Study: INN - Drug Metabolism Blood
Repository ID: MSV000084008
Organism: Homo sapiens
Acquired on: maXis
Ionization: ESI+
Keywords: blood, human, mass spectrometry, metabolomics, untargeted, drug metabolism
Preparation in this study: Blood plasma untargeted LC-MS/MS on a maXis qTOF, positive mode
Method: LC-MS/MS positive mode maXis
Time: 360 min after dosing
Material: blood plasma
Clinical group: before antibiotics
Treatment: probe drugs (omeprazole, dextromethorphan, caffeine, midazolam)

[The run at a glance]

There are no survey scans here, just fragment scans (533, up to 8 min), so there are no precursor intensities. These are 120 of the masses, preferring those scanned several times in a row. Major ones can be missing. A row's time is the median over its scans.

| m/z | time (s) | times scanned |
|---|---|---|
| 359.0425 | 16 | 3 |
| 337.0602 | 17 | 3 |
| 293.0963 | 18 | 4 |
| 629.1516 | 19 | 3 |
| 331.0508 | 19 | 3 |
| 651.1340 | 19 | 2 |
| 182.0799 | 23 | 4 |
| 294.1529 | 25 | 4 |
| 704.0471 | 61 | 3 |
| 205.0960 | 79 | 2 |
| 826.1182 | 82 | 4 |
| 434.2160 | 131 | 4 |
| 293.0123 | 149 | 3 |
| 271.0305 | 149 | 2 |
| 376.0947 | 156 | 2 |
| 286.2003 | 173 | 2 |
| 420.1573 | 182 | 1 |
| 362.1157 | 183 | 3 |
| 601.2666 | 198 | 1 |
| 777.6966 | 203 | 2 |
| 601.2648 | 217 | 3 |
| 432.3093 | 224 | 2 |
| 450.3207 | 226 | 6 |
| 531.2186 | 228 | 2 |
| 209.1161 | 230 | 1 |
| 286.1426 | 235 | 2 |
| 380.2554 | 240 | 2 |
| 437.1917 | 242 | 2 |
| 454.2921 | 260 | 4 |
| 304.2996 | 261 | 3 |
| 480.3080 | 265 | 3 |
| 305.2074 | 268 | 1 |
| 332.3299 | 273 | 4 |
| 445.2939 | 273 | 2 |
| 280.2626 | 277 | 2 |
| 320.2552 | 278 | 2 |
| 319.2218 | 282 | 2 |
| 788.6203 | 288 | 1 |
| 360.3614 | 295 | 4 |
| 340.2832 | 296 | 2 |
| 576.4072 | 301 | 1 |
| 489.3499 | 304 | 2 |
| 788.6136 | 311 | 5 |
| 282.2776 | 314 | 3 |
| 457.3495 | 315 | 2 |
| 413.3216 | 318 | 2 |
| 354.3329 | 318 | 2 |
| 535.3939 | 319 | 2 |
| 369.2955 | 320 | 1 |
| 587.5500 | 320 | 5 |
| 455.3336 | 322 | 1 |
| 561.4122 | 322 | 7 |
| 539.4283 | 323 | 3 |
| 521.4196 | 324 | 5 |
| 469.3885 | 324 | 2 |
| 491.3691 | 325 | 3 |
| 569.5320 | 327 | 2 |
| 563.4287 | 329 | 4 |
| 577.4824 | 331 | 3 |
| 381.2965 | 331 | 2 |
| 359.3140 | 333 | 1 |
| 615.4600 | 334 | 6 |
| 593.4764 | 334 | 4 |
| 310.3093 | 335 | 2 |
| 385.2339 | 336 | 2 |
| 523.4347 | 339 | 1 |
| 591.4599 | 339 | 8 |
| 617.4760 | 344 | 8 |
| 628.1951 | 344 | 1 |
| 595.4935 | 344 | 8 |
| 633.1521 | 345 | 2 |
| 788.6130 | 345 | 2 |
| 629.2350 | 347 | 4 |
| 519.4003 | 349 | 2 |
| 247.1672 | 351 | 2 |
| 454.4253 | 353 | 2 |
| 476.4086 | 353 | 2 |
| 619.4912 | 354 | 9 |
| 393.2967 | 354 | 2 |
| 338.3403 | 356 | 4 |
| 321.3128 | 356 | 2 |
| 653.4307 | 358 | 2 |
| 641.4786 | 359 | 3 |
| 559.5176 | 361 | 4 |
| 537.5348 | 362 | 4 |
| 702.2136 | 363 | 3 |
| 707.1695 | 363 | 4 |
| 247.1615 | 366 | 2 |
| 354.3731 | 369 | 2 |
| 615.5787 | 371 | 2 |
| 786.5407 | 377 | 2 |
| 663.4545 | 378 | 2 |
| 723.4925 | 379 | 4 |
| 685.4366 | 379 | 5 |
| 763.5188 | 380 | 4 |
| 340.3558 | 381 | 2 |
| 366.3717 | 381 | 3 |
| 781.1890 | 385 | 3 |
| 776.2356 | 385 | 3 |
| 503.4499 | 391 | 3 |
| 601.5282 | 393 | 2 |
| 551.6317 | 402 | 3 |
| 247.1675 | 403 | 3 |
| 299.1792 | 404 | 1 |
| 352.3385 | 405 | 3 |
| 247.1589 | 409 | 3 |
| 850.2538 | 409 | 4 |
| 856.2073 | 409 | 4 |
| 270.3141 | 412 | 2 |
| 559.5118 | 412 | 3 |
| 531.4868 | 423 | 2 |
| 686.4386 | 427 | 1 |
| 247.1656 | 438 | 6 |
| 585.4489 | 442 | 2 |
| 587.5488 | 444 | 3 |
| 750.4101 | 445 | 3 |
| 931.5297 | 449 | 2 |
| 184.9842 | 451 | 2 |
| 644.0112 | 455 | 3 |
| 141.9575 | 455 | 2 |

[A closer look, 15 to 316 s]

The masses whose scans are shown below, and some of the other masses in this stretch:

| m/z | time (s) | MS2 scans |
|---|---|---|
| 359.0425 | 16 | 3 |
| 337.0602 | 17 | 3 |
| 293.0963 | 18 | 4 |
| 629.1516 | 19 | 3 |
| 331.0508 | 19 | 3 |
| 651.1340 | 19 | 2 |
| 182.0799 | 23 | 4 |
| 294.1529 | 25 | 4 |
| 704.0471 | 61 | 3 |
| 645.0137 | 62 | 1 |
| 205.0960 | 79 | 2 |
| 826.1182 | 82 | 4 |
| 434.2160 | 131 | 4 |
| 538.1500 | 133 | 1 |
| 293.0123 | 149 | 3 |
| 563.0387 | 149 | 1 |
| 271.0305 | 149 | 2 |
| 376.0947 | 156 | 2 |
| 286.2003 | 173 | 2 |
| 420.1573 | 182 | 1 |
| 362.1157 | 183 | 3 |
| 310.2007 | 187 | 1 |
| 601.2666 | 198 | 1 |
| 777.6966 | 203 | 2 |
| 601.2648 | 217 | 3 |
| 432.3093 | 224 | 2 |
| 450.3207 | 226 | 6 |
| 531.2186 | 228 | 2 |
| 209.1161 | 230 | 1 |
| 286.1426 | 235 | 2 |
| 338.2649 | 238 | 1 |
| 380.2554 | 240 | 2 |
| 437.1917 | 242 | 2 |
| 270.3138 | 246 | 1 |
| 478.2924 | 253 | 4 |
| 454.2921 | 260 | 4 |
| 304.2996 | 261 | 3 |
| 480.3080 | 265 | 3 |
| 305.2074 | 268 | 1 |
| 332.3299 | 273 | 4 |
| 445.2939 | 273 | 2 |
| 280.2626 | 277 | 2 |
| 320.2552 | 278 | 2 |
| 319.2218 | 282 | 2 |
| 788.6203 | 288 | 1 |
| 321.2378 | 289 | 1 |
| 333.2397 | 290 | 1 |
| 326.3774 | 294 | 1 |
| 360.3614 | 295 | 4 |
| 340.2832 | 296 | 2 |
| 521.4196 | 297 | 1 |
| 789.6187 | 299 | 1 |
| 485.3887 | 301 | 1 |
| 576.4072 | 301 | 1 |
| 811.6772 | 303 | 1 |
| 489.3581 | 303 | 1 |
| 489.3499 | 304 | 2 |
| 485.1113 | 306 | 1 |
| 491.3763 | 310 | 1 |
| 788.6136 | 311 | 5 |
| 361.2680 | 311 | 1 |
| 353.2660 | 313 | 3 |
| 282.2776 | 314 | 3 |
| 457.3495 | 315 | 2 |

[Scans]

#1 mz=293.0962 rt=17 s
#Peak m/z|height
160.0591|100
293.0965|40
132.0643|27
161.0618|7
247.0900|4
Putatively EDTA (C10H16N2O8, [M+H]+): O=C(O)CN(CCN(CC(=O)O)CC(=O)O)CC(=O)O.
Peaks:
  132.0643 C5H10NO3+
  160.0591 C6H10NO4+ (*CCN(CC(=O)O)CC(=O)O)
  247.0900 C9H15N2O6+ loss of CH2O2
  293.0965 C10H17N2O8+ (precursor)

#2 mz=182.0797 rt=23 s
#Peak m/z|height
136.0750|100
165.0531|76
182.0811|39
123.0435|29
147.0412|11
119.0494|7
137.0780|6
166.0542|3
Level 2: Tyrosine | C9H11NO3 | [M+H]+ | C(N)(Cc1ccc(O)cc1)C(=O)O.
Peaks:
  119.0494 C8H7O+ loss of CH5NO2
  123.0435 C7H7O2+ loss of C2H5NO
  136.0750 C8H10NO+ loss of CH2O2
  165.0531 C9H9O3+ loss of NH3
  182.0811 C9H12NO3+ (precursor)

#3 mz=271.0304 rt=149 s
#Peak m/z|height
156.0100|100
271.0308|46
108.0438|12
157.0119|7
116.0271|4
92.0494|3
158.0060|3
Neutral formula C9H10N4O2S2 ([M+H]+); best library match sulfamethizole, SMILES Cc1nnc(NS(=O)(=O)c2ccc(N)cc2)s1.
Peaks:
  92.0494 C6H6N+ (*c1ccc(N)cc1)
  108.0438 C6H6NO+
  116.0271 C3H6N3S+
  271.0308 C9H11N4O2S2+ (precursor)

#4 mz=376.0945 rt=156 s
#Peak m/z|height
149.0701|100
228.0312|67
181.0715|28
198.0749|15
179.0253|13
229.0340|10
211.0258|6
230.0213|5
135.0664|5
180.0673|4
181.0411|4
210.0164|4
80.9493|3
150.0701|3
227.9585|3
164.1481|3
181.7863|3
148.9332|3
C17H17N3O5S, [M+H]+, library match (level 2). SMILES COc1ccc2[nH]c(S(=O)Cc3ncc(C(=O)O)c(OC)c3C)nc2c1.
Peaks:
  149.0701 C8H9N2O+ (*c1nc2cc(OC)ccc2[nH]1)
  198.0749 C9H12NO4+

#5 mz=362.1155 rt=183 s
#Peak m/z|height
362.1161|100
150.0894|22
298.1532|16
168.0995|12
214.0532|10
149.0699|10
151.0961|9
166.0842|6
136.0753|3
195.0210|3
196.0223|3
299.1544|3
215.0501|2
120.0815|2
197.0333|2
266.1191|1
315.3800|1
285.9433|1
[M+H]+ of C17H19N3O4S: Omeprazole sulfone, COc1ccc2nc(S(=O)(=O)Cc3ncc(C)c(OC)c3C)[nH]c2c1. Estimated probability 0.92. Class: Benzimidazoles.
Peaks:
  120.0815 C8H10N+
  136.0753 C8H10NO+ (*c1ncc(C)c(OC)c1C)
  149.0699 C8H9N2O+ (*c1nc2ccc(OC)cc2[nH]1)
  166.0842 C4H12N3O4+
  214.0532 C9H12NO3S+ (*S(=O)(=O)Cc1ncc(C)c(OC)c1C)
  298.1532 C17H20N3O2+ loss of O2S
  362.1161 C17H20N3O4S+ (precursor)
Possible structures for C17H19N3O4S [M+H]+ (probability):
  Omeprazole sulfone, COc1ccc2nc(S(=O)(=O)Cc3ncc(C)c(OC)c3C)[nH]c2c1 (0.92)
  none of these (0.08)

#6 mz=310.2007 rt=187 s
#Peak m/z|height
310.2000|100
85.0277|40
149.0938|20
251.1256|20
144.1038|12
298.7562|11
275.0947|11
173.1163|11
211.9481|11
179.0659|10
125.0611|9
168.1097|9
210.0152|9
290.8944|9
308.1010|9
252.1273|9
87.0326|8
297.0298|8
CAR 10:3, C17H27NO4, [M+H]+; acylcarnitine by its class-specific fragments. The chain is known only by its carbons and double bonds.
Peaks:
  85.0277 C4H5O2+
  125.0611 C7H9O2+
  144.1038 C7H14NO2+
  173.1163 C9H17O3+
  251.1256 C14H19O4+ loss of C3H9N
  310.2000 C17H28NO4+ (precursor)

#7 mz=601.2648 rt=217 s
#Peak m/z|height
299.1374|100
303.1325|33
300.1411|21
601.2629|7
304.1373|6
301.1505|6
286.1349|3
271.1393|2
Composition C33H37N4O7+; not identified further. Estimated probability 0.95.
Peaks:
  301.1505 C12H21N4O5+
  601.2629 C33H37N4O7+ (precursor)

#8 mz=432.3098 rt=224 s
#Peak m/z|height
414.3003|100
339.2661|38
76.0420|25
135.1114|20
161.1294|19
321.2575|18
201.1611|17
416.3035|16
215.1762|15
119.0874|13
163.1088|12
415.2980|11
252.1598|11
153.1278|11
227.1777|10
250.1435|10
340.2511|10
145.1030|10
Composition C26H42NO4+; not identified further. Estimated probability 0.99.
Peaks:
  119.0874 C9H11+
  145.1030 C11H13+
  153.1278 C10H17O+
  227.1777 C17H23+
  250.1435 C14H20NO3+
  252.1598 C14H22NO3+
  321.2575 C24H33+
  339.2661 C24H35O+ loss of C2H7NO3
  340.2511 C19H34NO4+ loss of C7H8
  414.3003 C26H40NO3+ loss of H2O

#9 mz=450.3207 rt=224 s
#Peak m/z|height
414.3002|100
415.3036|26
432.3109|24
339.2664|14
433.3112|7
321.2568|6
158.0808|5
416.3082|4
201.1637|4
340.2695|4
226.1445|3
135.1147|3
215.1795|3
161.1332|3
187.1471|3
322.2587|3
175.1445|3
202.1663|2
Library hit: Glycoursodeoxycholic acid; C26H43NO5; [M+H]+; CC(CCC(=O)NCC(=O)O)C1CCC2C3C(O)CC4CC(O)CCC4(C)C3CCC12C. Alternative with the same formula: Glycohyodeoxycholic acid (CC(CCC(=O)NCC(=O)O)C1CCC2C3CC(O)C4CC(O)CCC4(C)C3CCC12C).
Peaks:
  158.0808 C7H12NO3+
  161.1332 C12H17+
  187.1471 C14H19+
  201.1637 C15H21+
  215.1795 C16H23+
  321.2568 C24H33+
  339.2664 C24H35O+
  414.3002 C26H40NO3+ loss of 2 H2O
  432.3109 C26H42NO4+ loss of H2O

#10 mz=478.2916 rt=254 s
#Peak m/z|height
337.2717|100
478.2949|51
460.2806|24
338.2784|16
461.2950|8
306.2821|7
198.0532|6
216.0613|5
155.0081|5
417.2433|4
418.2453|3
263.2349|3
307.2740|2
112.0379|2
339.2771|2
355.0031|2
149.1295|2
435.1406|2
Fragments are those of a lysophosphatidylethanolamine. Mass fits LPE 18:2, C23H44NO7P, as [M+H]+.
Peaks:
  216.0613 C5H15NO6P+
  306.2821 C20H36NO+
  337.2717 C21H37O3+
  338.2784 C17H41NO3P+
  460.2806 C23H43NO6P+ loss of H2O
  478.2949 C23H45NO7P+ (precursor)

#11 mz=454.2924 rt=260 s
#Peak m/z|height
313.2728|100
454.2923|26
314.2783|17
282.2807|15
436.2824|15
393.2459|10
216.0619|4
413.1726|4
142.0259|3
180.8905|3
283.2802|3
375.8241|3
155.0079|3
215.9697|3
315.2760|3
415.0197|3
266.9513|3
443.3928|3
lysophosphatidylethanolamine; LPE 16:0; C21H44NO7P; [M+H]+.
Peaks:
  282.2807 C18H36NO+
  313.2728 C19H37O3+
  436.2824 C21H43NO6P+ loss of H2O
  454.2923 C21H45NO7P+ (precursor)

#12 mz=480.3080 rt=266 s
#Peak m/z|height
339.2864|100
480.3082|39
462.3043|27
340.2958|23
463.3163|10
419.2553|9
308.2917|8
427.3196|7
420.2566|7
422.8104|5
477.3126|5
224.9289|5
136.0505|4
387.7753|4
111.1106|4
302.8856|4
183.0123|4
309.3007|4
LPE 18:1, C23H46NO7P, [M+H]+; lysophosphatidylethanolamine by its class-specific fragments.
Peaks:
  308.2917 C20H38NO+
  339.2864 C21H39O3+
  419.2553 C21H40O6P+ loss of C2H7NO
  480.3082 C23H47NO7P+ (precursor)

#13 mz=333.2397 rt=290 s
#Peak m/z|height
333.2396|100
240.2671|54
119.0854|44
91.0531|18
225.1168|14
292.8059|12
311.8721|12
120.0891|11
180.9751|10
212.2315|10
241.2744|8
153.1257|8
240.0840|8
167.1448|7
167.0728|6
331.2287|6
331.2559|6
Ion formula probably C21H33O3+. The call may need more than this one scan.

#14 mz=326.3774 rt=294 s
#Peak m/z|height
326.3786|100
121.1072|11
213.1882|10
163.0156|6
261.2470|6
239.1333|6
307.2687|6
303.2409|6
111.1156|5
Ion formula probably C22H48N+. A better scan would help confirm this.

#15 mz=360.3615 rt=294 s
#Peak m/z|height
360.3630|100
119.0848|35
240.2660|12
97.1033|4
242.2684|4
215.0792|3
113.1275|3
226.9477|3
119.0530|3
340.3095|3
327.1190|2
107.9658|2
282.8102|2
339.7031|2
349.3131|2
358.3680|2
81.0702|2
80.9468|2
Ion formula probably C25H46N+. A better scan would help confirm this. Estimated probability 0.75.
Peaks:
  81.0702 C6H9+
  119.0848 C9H11+
  240.2660 C16H34N+
  360.3630 C25H46N+ (precursor)

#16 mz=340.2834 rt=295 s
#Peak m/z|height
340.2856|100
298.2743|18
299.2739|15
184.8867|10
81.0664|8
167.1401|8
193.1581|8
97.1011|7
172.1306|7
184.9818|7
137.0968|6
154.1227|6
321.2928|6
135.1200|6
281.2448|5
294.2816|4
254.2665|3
Ion formula probably C20H38NO3+. A better scan would help confirm this.

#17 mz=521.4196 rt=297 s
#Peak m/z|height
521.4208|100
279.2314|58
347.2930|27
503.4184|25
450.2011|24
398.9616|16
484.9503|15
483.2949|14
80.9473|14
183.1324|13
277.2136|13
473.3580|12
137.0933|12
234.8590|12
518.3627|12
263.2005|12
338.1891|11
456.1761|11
Ion formula probably C32H57O5+. A better scan would help confirm this.

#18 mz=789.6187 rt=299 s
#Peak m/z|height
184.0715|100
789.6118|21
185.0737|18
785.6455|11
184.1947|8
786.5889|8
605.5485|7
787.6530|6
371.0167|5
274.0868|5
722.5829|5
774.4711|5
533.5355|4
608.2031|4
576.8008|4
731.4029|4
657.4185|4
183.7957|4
A weak lead: PC 36:1, C44H86NO8P, [M+H]+. What was isolated is the M+1 isotope of that ion. Estimated probability 0.68.

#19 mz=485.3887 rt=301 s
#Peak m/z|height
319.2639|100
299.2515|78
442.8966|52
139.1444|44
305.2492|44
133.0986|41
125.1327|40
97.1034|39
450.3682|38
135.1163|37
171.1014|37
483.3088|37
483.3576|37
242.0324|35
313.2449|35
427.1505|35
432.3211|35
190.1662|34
Low-mass fragments fit 125.1327 C9H17+. No formula scored well. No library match.

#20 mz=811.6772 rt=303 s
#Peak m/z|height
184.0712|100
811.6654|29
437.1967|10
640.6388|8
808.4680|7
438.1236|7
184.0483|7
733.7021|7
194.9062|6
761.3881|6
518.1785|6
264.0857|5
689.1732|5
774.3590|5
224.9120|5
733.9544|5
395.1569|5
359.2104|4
Likely formula C47H91N2O6P ([M+H]+, ion C47H92N2O6P+). A better scan would help confirm this. Estimated probability 0.78.
Peaks:
  184.0712 C5H15NO4P+
  640.6388 C44H82NO+
  811.6654 C47H92N2O6P+ (precursor)

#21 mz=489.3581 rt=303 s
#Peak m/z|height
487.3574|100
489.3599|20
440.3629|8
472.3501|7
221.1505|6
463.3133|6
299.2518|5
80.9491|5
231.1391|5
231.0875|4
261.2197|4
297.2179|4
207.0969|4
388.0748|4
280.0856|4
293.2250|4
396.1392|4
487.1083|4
Ion formula probably C30H49O5+. A better scan would help confirm this. Much of the strong signal is not assigned to this ion.

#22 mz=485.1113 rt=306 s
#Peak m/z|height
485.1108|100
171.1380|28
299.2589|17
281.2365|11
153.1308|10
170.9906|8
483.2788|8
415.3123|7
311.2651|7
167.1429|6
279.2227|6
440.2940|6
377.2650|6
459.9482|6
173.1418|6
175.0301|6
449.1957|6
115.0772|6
Ion formula probably C23H21F3N2NaO3S+. This ion alone may not settle the call.

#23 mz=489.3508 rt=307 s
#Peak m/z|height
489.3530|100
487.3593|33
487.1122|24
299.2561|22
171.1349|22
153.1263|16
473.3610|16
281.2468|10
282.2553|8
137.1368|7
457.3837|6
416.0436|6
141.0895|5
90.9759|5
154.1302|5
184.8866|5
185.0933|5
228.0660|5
Ion formula probably C28H50NaO5+. This ion alone may not settle the call.

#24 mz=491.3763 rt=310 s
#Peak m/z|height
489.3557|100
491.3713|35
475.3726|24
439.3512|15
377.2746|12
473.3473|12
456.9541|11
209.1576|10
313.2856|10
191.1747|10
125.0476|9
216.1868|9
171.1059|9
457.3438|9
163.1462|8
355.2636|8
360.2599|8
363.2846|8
Composition C30H51O5+; not identified further. A better scan would help confirm this.

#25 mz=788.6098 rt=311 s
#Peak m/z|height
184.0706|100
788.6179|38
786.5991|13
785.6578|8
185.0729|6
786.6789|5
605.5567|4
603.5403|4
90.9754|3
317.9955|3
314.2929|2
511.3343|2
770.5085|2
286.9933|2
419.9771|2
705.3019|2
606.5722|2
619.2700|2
Ion formula probably C44H87NO8P+. A better scan would help confirm this.

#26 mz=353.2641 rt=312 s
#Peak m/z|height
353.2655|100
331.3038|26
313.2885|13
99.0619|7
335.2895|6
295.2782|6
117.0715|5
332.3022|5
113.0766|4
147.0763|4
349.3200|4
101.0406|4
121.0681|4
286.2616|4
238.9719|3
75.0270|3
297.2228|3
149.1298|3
Composition C19H38NaO4+; not identified further. This ion alone may not settle the call.

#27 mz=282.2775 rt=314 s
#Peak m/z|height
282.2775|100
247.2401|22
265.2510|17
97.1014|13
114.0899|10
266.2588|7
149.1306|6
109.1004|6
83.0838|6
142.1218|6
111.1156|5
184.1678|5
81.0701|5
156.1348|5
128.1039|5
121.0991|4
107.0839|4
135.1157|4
A weak lead: FA 18:1 amide, C18H35NO, [M+H]+. Estimated probability 0.51.
Peaks:
  81.0701 C6H9+
  83.0838 C6H11+
  97.1014 C7H13+
  107.0839 C8H11+
  109.1004 C8H13+
  111.1156 C8H15+
  114.0899 C6H12NO+
  135.1157 C10H15+
  142.1218 C8H16NO+
  149.1306 C11H17+
  184.1678 C11H22NO+ loss of C7H14
  247.2401 C18H31+ loss of H2O + NH3
  265.2510 C18H33O+ loss of NH3
  282.2775 C18H36NO+ (precursor)

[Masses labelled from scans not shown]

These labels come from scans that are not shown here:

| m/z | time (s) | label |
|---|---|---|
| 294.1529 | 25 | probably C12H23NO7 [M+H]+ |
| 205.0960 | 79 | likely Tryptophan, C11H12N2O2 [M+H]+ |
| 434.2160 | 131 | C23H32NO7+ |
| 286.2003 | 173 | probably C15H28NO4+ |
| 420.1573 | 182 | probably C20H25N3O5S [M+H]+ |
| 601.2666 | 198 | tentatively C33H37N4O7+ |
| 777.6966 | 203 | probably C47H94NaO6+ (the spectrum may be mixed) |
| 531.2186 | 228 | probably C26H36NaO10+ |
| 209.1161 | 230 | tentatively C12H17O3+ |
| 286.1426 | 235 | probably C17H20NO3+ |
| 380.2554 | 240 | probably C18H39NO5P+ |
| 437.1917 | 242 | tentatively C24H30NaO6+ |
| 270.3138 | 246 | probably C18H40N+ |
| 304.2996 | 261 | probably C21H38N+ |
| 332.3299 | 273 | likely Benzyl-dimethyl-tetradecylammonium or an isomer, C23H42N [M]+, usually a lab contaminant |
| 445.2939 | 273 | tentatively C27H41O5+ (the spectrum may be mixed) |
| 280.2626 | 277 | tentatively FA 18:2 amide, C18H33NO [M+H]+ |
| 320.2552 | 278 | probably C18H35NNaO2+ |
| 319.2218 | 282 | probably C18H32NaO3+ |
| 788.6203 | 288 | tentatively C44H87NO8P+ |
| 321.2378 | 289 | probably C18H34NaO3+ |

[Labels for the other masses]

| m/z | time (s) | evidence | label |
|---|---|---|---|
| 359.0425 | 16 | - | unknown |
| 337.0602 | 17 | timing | probably [M+2Na-H]+ of the molecule that gives 293.0963 (putatively EDTA), usually a lab contaminant |
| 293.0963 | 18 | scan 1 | putatively EDTA, C10H16N2O8 [M+H]+, usually a lab contaminant |
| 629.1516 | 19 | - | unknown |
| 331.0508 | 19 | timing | probably [M+K]+ of the molecule that gives 293.0963 (putatively EDTA), usually a lab contaminant |
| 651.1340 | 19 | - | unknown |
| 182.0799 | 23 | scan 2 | putatively Tyrosine, C9H11NO3 [M+H]+ |
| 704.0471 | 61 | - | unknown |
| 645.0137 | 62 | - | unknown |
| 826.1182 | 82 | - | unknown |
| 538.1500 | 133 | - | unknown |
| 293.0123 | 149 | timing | probably [M+Na]+ of the molecule that gives 271.0305 (putatively sulfamethizole), often an added standard |
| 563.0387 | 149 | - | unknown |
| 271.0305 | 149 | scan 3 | putatively sulfamethizole, C9H10N4O2S2 [M+H]+, often an added standard |
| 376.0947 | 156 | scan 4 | putatively COc1ccc2[nH]c(S(=O)Cc3ncc(C(=O)O)c(OC)c3C)nc2c1, C17H17N3O5S [M+H]+ |
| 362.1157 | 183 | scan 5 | Omeprazole sulfone, C17H19N3O4S [M+H]+ |
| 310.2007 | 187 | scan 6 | CAR 10:3, C17H27NO4 [M+H]+ |
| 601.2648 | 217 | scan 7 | C33H37N4O7+ |
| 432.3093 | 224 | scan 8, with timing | probably [M+H-H2O]+ of the molecule that gives 450.3207 (putatively Glycoursodeoxycholic acid or an isomer) |
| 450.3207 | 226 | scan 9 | putatively Glycoursodeoxycholic acid or an isomer, C26H43NO5 [M+H]+ |
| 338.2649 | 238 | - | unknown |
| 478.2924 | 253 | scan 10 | LPE 18:2, C23H44NO7P [M+H]+ |
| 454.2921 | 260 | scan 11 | LPE 16:0, C21H44NO7P [M+H]+ |
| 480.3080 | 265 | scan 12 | LPE 18:1, C23H46NO7P [M+H]+ |
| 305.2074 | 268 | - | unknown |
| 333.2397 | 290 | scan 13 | tentatively C21H33O3+ |
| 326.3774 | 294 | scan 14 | tentatively C22H48N+ |
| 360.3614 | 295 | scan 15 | tentatively C25H46N+ |
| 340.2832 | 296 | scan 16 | tentatively C20H38NO3+ |
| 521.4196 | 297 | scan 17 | tentatively C32H57O5+ |
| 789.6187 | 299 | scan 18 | perhaps an isotope peak of C44H87NO8P+ |
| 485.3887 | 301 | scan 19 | unknown |
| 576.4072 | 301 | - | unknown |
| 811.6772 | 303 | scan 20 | probably C47H91N2O6P [M+H]+ |
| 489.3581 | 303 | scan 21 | tentatively C30H49O5+ (the spectrum may be mixed) |
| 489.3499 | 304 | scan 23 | tentatively C28H50NaO5+ |
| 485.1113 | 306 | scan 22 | tentatively C23H21F3N2NaO3S+ |
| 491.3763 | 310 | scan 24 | probably C30H51O5+ |
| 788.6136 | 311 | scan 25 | tentatively C44H87NO8P+ |
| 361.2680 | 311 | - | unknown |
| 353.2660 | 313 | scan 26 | probably C19H38NaO4+ |
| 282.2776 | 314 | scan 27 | tentatively FA 18:1 amide, C18H35NO [M+H]+, usually a lab contaminant |
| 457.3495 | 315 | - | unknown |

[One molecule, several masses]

- At 18 s, 3 masses probably come from one molecule, putatively EDTA (C10H16N2O8), usually a lab contaminant: 293.0963 [M+H]+, 331.0508 [M+K]+ and 337.0602 [M+2Na-H]+.
- At 149 s, 2 masses probably come from one molecule, putatively sulfamethizole (C9H10N4O2S2), often an added standard: 271.0305 [M+H]+ and 293.0123 [M+Na]+.
- At 226 s, 2 masses probably come from one molecule, putatively Glycoursodeoxycholic acid or an isomer (C26H43NO5): 450.3207 [M+H]+ and 432.3093 [M+H-H2O]+.